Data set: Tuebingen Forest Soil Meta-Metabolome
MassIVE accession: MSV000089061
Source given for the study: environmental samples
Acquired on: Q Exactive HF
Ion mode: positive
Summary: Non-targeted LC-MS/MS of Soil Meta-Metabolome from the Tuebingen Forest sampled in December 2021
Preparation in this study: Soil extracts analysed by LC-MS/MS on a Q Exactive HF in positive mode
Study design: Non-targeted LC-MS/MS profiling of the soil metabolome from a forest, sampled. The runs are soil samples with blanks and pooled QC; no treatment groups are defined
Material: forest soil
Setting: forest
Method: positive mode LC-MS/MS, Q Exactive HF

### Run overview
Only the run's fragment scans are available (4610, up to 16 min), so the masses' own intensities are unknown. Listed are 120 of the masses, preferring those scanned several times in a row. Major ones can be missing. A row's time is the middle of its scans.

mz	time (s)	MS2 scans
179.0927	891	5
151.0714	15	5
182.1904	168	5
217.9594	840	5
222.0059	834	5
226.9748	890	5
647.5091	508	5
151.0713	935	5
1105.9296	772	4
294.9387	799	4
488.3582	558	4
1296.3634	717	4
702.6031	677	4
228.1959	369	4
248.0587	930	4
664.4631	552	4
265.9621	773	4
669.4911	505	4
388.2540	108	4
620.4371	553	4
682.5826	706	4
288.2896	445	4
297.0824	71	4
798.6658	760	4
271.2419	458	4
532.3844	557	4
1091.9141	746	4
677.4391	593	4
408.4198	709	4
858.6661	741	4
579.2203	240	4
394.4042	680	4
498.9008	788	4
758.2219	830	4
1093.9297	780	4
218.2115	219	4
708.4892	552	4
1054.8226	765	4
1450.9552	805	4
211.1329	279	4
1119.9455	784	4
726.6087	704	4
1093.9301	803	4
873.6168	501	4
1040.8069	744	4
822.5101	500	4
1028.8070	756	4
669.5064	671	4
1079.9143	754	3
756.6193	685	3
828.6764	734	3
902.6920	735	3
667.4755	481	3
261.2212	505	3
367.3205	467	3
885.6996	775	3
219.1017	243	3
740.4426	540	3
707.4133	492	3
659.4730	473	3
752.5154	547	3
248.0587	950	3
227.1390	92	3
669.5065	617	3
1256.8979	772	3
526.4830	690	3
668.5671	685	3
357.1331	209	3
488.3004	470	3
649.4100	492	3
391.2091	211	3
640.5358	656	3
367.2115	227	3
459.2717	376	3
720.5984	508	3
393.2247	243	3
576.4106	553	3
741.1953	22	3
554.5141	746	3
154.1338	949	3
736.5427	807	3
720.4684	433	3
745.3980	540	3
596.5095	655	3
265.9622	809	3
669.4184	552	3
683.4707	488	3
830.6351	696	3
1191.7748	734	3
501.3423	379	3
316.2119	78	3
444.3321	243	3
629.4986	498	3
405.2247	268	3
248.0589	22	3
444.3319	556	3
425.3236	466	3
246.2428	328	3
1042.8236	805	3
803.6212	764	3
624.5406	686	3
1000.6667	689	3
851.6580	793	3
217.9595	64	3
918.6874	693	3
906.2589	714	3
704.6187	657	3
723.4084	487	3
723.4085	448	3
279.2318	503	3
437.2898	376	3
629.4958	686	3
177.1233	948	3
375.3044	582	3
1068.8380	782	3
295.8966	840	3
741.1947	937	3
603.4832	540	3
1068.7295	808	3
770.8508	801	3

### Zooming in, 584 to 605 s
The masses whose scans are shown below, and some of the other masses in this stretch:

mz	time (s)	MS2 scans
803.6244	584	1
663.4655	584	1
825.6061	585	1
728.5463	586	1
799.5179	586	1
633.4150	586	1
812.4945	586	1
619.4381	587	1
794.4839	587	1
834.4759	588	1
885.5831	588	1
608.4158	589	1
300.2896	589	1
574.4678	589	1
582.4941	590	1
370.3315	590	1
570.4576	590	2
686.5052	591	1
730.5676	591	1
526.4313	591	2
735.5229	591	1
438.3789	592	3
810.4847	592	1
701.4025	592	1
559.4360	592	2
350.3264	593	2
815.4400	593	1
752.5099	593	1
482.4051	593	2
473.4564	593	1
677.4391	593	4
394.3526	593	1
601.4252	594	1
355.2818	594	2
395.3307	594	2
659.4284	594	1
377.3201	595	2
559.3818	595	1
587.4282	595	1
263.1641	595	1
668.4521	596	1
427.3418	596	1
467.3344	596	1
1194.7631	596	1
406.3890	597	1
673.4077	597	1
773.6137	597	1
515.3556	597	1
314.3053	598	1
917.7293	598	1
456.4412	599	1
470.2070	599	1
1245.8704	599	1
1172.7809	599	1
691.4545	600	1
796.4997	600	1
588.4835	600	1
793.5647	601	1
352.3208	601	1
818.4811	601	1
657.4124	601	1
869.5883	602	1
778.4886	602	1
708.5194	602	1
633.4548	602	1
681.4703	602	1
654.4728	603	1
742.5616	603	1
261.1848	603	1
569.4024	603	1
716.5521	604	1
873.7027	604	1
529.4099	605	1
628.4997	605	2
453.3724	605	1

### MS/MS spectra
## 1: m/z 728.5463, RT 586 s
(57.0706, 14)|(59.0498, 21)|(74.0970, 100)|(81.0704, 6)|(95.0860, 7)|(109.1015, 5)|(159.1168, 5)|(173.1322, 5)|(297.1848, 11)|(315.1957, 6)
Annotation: Small ions: 109.1015 C8H13+, 95.0860 C7H11+, 81.0704 C6H9+. No formula scored well. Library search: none.

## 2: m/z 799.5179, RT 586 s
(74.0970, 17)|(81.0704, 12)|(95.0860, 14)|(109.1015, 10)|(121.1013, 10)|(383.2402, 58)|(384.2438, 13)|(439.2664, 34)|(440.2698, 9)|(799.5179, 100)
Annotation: Small ions: 109.1015 C8H13+, 95.0860 C7H11+, 81.0704 C6H9+, 74.0970 C4H12N+. No formula scored well. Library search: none.

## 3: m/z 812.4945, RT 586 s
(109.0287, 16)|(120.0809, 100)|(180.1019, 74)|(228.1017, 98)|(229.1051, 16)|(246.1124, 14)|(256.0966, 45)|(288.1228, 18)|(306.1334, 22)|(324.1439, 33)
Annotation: Ion C46H70NO11+, likely [M+H]+ of C46H69NO11; structure open. Estimated probability 0.75. Class: Prenol lipids.
Chance of each structure for C46H69NO11 [M+H]+:
- saponaceol A, COC(=O)C(Cc1ccccc1)NC(=O)CC(C)(O)CC(=O)OC1C(O)CC2(C)C3=C(CCC2C1(C)C)C1(C)CCC(C2CCC(C(C)(C)O)OC2O)C1(C)C(O)C3 0.38
- COC(=O)C(Cc1ccccc1)NC(=O)CC(C)(O)CC(=O)OC1C(O)CC2(C)C3=C(C(O)CC2C1(C)C)C1(C)CCC(C(C)CCC(=O)C(C)(C)O)C1(C)C(O)C3 (in silico) 0.03
- none of these 0.59

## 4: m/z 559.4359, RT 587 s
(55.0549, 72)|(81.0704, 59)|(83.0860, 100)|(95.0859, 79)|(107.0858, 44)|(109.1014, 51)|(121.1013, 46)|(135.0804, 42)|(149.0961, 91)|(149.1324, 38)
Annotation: Best ion formula, uncertain: C35H59O5+. Estimated probability 0.79.

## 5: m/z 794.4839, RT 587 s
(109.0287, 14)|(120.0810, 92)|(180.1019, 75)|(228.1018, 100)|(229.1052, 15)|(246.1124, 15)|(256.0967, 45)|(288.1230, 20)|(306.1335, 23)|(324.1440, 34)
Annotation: Comes out with scan 3, and together they fit one molecule, C46H69NO11, as [M+H]+ there and [M+H-H2O]+ here. That would make the ion C46H68NO10+.

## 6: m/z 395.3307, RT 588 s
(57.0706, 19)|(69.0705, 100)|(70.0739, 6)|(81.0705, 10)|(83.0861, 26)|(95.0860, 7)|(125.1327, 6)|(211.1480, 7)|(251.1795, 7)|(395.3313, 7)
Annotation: Ion C28H43O+, likely [M+H]+ of C28H42O; structure open. Estimated probability 0.77. Class: Steroids and steroid derivatives.
Chance of each structure:
- CC(C)C(C)C=CC(C)C1CC=C2C3=C(CCC21C)C1(C)CCC(O)CC1=CC3 as [M+H]+ 0.34
- Cerevisterol, CC(C)C(C)C=CC(C)C1CCC2C3=CC(O)C4(O)CC(O)CCC4(C)C3CCC21C as [M+H-2H2O]+ 0.14
- none of these 0.52

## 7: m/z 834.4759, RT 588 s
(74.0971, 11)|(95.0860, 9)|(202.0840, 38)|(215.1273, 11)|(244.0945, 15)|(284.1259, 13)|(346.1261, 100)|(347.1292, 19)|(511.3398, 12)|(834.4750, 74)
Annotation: Appears at about the same time as scan 3, and together they fit one molecule, C46H69NO11, as [M+H]+ there and [M+Na]+ here. That would make the ion C46H69NNaO11+.

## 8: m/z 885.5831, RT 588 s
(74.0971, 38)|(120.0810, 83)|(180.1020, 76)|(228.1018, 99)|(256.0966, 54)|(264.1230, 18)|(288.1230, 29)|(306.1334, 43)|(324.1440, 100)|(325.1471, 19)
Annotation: Best ion formula, uncertain: C50H81N2O11+. Estimated probability 0.60.

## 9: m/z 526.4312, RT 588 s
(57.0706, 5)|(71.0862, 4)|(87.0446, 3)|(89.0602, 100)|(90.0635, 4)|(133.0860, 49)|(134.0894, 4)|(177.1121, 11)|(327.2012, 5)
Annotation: Ion C27H60NO8+, likely [M+NH4]+ of C27H56O8; structure open. Estimated probability 0.97. Class: Organooxygen compounds.
Chance of each structure for C27H56O8 [M+NH4]+:
- CCCCCCCCCCCCCOCCOCCOCCOCCOCCOCCOCCO 0.19
- CCCCCCCCCCCC(C)OCCOCCOCCOCCOCCOCCOCCO (in silico) 0.10
- none of these 0.71

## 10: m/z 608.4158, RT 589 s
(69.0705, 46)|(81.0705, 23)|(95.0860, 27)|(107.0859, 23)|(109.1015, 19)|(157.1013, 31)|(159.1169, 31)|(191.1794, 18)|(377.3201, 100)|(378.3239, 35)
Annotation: Fragments: 157.1013 C12H13+, 69.0705 C5H9+. Ion C34H58NO8+, likely [M+NH4]+ of C34H54O8; structure open. Estimated probability 0.93.
Chance of each structure for C34H54O8 [M+NH4]+:
- Ergosterol peroxide glucoside, CC(C)C(C)C=CC(C)C1CCC2C1(C)CCC1C23C=CC2(CC(OC4OC(CO)C(O)C(O)C4O)CCC12C)OO3 0.19
- none of these 0.81

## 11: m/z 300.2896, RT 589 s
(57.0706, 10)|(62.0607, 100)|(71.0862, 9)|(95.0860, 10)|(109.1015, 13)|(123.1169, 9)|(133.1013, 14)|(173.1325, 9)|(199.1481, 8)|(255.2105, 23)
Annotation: Level 3: NAE 16:0 | C18H37NO2 | [M+H]+.

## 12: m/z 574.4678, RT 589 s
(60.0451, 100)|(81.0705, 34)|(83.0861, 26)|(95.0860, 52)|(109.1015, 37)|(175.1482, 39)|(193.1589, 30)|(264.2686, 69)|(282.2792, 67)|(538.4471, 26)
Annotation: Mass differences fit 2 H2O to 538.4471. Tentatively the lipid Cer 32:1;O6 (C32H63NO7, [M+H]+). Estimated probability 0.81.

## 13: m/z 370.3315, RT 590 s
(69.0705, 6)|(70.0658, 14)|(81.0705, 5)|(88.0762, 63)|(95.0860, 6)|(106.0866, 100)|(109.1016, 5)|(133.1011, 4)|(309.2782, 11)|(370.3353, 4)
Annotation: Assigned product ions: 106.0866 C4H12NO2+, 88.0762 C4H10NO+, 70.0658 C4H8N+. [M+H]+ of C22H43NO3. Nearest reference: FA 18:1 amide of diethanolamine; the fit is partial. (N-acyl amide)

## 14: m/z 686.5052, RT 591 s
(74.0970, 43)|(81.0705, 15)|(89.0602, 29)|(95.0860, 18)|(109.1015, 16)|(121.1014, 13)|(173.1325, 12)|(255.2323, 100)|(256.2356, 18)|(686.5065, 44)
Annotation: Best ion formula, uncertain: C34H72NO12+. The call may need more than this one scan. Estimated probability 0.69.

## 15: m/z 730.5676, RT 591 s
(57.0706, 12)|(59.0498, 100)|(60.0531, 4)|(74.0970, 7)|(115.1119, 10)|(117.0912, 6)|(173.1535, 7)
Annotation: Ion C37H80NO12+, likely [M+NH4]+ of C37H76O12; structure open. Estimated probability 0.88. Class: Organooxygen compounds.
Chance of each structure for C37H76O12 [M+NH4]+:
- CCCCOCC(C)OCC(C)OCC(C)OCC(C)OCC(C)OCC(C)OCC(C)OCC(C)OCC(C)OCC(C)OCC(C)O 0.35
- CCCCOC(C)COC(C)COC(C)COC(C)COC(C)COC(C)COC(C)COC(C)COC(C)COC(C)COC(C)CO 0.20
- CCCCOCCCOCCCOCCCOCCCOCCCOCCCOCCCOCCCOCCCOCCCOCCCO 0.03
- none of these 0.42

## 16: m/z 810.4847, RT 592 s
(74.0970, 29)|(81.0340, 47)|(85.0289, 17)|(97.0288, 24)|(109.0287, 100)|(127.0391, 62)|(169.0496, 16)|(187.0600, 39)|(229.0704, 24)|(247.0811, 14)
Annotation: Best ion formula, uncertain: C39H72NO16+. Estimated probability 0.77.

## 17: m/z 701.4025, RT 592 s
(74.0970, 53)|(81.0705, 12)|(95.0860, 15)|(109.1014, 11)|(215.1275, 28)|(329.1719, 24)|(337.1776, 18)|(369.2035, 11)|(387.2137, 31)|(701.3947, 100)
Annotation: Small ions: 109.1014 C8H13+, 95.0860 C7H11+. No formula scored well. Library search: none.

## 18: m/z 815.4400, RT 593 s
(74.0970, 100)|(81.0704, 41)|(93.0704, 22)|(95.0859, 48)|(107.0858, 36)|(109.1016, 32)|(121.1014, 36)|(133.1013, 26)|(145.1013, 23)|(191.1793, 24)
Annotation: Ion C39H68NaO16+, likely [M+Na]+ of C39H68O16; structure open. Another ion of the same compound would help confirm this. Estimated probability 0.71.

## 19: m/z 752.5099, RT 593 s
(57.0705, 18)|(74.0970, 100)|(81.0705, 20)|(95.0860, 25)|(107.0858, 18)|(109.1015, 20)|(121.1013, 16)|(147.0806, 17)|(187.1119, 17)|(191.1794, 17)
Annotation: Small ions: 109.1015 C8H13+, 107.0858 C8H11+, 95.0860 C7H11+. No formula scored well. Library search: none.

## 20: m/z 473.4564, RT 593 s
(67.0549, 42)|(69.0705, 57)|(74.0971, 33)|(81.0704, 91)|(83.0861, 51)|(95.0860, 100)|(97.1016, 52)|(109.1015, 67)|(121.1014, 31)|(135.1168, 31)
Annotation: Ion C29H61O4+, likely [M+H]+ of C29H60O4; structure open. Estimated probability 0.91. Class: Fatty Acyls. This scan alone may not settle the call.

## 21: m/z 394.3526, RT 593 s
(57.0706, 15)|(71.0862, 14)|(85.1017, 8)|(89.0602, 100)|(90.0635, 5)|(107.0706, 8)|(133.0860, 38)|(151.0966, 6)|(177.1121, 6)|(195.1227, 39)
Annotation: Ion C21H48NO5+, likely [M+NH4]+ of C21H44O5; structure open. Estimated probability 0.98. Class: Organooxygen compounds.

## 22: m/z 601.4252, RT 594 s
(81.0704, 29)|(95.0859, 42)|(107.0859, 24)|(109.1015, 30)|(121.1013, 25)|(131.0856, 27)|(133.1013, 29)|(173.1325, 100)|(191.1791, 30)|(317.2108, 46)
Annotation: Assigned product ions: 317.2108 C20H29O3+, 173.1325 C13H17+, 95.0859 C7H11+. The ion is C40H57O4+. Estimated probability 1.00.
Chance of each structure for C20H28O2 [2M+H]+:
- dehydroabietic acid, CC(C)c1ccc2c(c1)CCC1C(C)(C(=O)O)CCCC21C 0.26
- CC(C)c1ccc2c(c1)CCC1C(C)(OC=O)CCCC21C 0.04
- none of these 0.70

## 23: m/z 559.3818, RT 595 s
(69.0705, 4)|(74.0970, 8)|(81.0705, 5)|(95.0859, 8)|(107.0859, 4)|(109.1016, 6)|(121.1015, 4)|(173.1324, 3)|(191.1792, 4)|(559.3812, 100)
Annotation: Best ion formula, uncertain: C28H56NaO9+. Another ion of the same compound would help confirm this. Estimated probability 0.73.

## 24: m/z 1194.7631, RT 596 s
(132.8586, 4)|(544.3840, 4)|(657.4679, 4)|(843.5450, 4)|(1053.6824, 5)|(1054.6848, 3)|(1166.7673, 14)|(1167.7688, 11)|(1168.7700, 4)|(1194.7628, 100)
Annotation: No formula scored well. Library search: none.

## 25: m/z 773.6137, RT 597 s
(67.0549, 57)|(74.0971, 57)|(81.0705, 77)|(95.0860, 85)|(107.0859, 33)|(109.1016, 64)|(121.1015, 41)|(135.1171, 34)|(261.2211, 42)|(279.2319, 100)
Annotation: Small ions: 109.1016 C8H13+, 107.0859 C8H11+, 95.0860 C7H11+. No formula scored well. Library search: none.

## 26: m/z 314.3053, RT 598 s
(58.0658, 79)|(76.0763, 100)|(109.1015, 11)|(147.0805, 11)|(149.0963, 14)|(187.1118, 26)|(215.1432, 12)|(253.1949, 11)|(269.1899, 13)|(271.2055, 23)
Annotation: Assigned ions: 109.1015 C8H13+, 76.0763 C3H10NO+, 58.0658 C3H8N+. Ion C19H40NO2+, likely [M+H]+ of C19H39NO2; structure open. Estimated probability 0.95. Class: Fatty Acyls.

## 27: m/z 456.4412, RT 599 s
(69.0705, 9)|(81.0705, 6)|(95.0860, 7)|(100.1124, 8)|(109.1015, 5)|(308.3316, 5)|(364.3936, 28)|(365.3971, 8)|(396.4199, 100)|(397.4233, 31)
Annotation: Mass differences fit C2H4O2 to 396.4199. Assigned product ions: 396.4199 C26H54NO+, 364.3936 C25H50N+, 100.1124 C6H14N+, 69.0705 C5H9+. Ion C28H58NO3+, likely [M+H]+ of C28H57NO3; structure open. Estimated probability 0.75.

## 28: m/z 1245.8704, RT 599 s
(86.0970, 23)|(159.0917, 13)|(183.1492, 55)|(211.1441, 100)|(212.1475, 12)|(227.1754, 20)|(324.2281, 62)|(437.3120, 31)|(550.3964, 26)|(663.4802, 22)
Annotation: Small ions: 159.0917 C10H11N2+, 86.0970 C5H12N+. No formula scored well. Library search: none.

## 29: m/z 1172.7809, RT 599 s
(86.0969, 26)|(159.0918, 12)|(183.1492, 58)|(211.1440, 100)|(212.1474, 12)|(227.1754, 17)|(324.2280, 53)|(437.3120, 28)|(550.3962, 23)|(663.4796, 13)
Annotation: Small ions: 159.0918 C10H11N2+, 86.0969 C5H12N+. No formula scored well. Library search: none.

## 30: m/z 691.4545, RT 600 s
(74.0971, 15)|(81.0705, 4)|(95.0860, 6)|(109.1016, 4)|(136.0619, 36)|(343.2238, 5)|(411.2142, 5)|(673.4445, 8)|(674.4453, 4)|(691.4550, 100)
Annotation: Mass differences fit H2O to 673.4445. Small ions: 136.0619 C5H6N5+, 109.1016 C8H13+, 95.0860 C7H11+. No formula scored well. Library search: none.

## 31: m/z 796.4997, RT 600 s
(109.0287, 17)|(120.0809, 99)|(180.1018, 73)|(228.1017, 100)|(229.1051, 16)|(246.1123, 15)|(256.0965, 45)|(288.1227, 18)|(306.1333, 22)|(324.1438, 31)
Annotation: The ion is C46H70NO10+. Estimated probability 0.98. Class: Prenol lipids.

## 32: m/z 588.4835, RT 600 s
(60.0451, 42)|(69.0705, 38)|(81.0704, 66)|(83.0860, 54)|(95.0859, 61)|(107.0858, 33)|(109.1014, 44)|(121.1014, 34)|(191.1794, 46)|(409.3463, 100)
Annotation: Small ions: 109.1014 C8H13+, 107.0858 C8H11+, 95.0859 C7H11+, 83.0860 C6H11+, 81.0704 C6H9+. Candidate ion formulas, none certain: C33H66NO7+ 0.59. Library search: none.

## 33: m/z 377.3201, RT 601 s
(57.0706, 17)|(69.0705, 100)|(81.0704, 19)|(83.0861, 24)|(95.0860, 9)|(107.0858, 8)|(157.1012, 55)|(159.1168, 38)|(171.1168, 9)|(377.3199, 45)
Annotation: This mass peaks at the same time as that of scan 6, and the two masses fit one molecule, C28H42O, as [M+H]+ there and [M+H-H2O]+ here. That would make the ion C28H41+.
Chance of each structure for C28H44O2 [M+H-2H2O]+:
- CC1=C(C=CC2=CCCC3(C)C2CCC3C(C)C=CC(C)C(C)C)CC(O)CC1O 0.06
- CC(C)C(C)C=CC(C)C1CCC2C3=C(CCC21C)C1(C)CCC(O)CC1(O)C=C3 (in silico) 0.05
- none of these 0.89

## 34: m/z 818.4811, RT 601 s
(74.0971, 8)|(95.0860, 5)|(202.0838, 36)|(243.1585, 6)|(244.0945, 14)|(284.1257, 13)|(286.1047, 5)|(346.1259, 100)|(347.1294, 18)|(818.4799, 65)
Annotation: Fragment formulas: 346.1259 C16H21NNaO6+, 284.1257 C15H19NNaO3+, 244.0945 C12H15NNaO3+, 202.0838 C10H13NNaO2+. Best ion formula, uncertain: C46H69NNaO10+. Estimated probability 0.63. Class: Prenol lipids.

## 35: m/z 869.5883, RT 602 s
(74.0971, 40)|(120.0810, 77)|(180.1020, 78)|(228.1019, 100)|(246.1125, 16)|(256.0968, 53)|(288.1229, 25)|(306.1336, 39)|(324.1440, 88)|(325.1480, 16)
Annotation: Small ions: 120.0810 C8H10N+. No formula scored well. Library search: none.

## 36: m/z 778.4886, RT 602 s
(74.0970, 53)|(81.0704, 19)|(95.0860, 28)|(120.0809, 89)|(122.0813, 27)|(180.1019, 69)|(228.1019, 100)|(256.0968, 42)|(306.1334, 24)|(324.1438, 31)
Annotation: The ion is C46H68NO9+. Estimated probability 0.97. Class: Prenol lipids.

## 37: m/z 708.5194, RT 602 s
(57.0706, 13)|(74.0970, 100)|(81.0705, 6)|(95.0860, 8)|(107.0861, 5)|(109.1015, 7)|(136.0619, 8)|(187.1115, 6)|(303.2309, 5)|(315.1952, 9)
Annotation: Best ion formula, uncertain: C44H70NO6+. Estimated probability 0.53.

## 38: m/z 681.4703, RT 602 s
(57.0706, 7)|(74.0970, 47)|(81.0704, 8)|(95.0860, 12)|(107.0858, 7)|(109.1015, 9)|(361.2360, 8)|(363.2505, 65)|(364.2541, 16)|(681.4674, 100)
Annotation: Small ions: 109.1015 C8H13+, 107.0858 C8H11+, 95.0860 C7H11+, 81.0704 C6H9+. No formula scored well. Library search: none.

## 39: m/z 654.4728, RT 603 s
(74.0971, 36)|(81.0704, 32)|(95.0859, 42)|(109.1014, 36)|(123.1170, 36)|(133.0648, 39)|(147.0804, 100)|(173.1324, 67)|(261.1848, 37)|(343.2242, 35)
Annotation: Best ion formula, uncertain: C40H64NO6+. Estimated probability 0.60.

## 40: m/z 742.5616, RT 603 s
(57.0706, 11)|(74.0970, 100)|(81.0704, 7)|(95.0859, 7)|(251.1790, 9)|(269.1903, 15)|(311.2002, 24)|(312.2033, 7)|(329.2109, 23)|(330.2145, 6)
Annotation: Small ions: 95.0859 C7H11+, 81.0704 C6H9+, 74.0970 C4H12N+. No formula scored well. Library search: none.

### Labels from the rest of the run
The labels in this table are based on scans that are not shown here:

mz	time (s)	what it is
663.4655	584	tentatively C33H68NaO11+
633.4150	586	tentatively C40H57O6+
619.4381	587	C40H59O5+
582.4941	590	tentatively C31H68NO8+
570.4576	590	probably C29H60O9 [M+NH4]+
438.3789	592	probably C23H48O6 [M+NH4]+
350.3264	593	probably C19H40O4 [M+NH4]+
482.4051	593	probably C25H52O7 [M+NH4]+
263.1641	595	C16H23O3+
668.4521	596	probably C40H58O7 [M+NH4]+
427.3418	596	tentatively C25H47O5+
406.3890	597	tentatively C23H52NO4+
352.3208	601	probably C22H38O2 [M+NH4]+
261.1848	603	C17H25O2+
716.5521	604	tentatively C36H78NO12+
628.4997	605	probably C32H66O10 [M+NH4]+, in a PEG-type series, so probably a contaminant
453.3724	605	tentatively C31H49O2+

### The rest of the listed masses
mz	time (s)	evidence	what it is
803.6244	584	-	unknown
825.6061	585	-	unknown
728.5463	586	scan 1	unknown
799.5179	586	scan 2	unknown
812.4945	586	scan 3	probably C46H69NO11 [M+H]+
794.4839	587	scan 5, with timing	probably [M+H-H2O]+ of the molecule that gives 812.4945 (C46H69NO11)
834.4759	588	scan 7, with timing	probably [M+Na]+ of the molecule that gives 812.4945 (C46H69NO11)
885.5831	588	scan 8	tentatively C50H81N2O11+
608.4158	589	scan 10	probably C34H54O8 [M+NH4]+
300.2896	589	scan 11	NAE 16:0, C18H37NO2 [M+H]+
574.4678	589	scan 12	tentatively Cer 32:1;O6, C32H63NO7 [M+H]+
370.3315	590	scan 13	tentatively FA 18:1 amide of diethanolamine or an isomer, C22H43NO3 [M+H]+, usually a lab contaminant
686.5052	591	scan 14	tentatively C34H72NO12+
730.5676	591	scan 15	probably C37H76O12 [M+NH4]+
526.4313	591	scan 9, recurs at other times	probably C27H56O8 [M+NH4]+ (perhaps background, or a peak's tail)
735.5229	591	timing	probably [M+Na]+ of the molecule that gives 730.5676 (C37H76O12)
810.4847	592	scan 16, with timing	probably [M+NH4]+ of the molecule that gives 815.4400 (C39H68O16)
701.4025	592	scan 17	unknown
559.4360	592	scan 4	tentatively C35H59O5+
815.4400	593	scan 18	probably C39H68O16 [M+Na]+
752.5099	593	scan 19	unknown
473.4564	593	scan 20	probably C29H60O4 [M+H]+
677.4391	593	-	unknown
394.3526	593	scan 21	probably C21H44O5 [M+NH4]+
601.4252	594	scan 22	C40H57O4+
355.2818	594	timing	probably [M+Na]+ of the molecule that gives 350.3264 (C19H40O4)
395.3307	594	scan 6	probably C28H42O [M+H]+
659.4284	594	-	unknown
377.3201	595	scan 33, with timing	probably [M+H-H2O]+ of the molecule that gives 395.3307 (C28H42O)
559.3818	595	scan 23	tentatively C28H56NaO9+
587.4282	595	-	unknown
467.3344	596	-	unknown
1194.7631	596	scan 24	unknown
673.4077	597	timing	probably [M+Na]+ of the molecule that gives 668.4521 (C40H58O7)
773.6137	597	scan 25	unknown
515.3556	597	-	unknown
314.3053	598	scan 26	probably C19H39NO2 [M+H]+
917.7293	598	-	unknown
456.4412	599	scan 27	probably C28H57NO3 [M+H]+
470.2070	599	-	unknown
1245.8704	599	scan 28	unknown
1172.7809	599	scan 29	unknown
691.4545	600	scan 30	unknown
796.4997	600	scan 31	C46H70NO10+
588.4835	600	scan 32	unknown
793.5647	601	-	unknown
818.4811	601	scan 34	tentatively C46H69NNaO10+
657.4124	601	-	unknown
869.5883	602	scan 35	unknown
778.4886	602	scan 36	C46H68NO9+
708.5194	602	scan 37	tentatively C44H70NO6+
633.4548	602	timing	probably [M+Na]+ of the molecule that gives 628.4997 (C32H66O10), in a PEG-type series, so probably a contaminant
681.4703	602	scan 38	unknown
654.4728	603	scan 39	tentatively C40H64NO6+
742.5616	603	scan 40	unknown
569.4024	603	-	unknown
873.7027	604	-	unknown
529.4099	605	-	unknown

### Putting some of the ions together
- At 586 s, 3 masses probably come from one molecule, C46H69NO11: 812.4945 [M+H]+, 834.4759 [M+Na]+ and 794.4839 [M+H-H2O]+.
- At 591 s, 2 masses probably come from one molecule, C37H76O12: 730.5676 [M+NH4]+ and 735.5229 [M+Na]+.
- At 593 s, 2 masses probably come from one molecule, C19H40O4: 350.3264 [M+NH4]+ and 355.2818 [M+Na]+.
- At 593 s, 2 masses probably come from one molecule, C39H68O16: 815.4400 [M+Na]+ and 810.4847 [M+NH4]+.
- At 594 s, 2 masses probably come from one molecule, C28H42O: 395.3307 [M+H]+ and 377.3201 [M+H-H2O]+.
- At 596 s, 2 masses probably come from one molecule, C40H58O7: 668.4521 [M+NH4]+ and 673.4077 [M+Na]+.
- At 605 s, 2 masses probably come from one molecule, C32H66O10, in a PEG-type series, so probably a contaminant: 628.4997 [M+NH4]+ and 633.4548 [M+Na]+.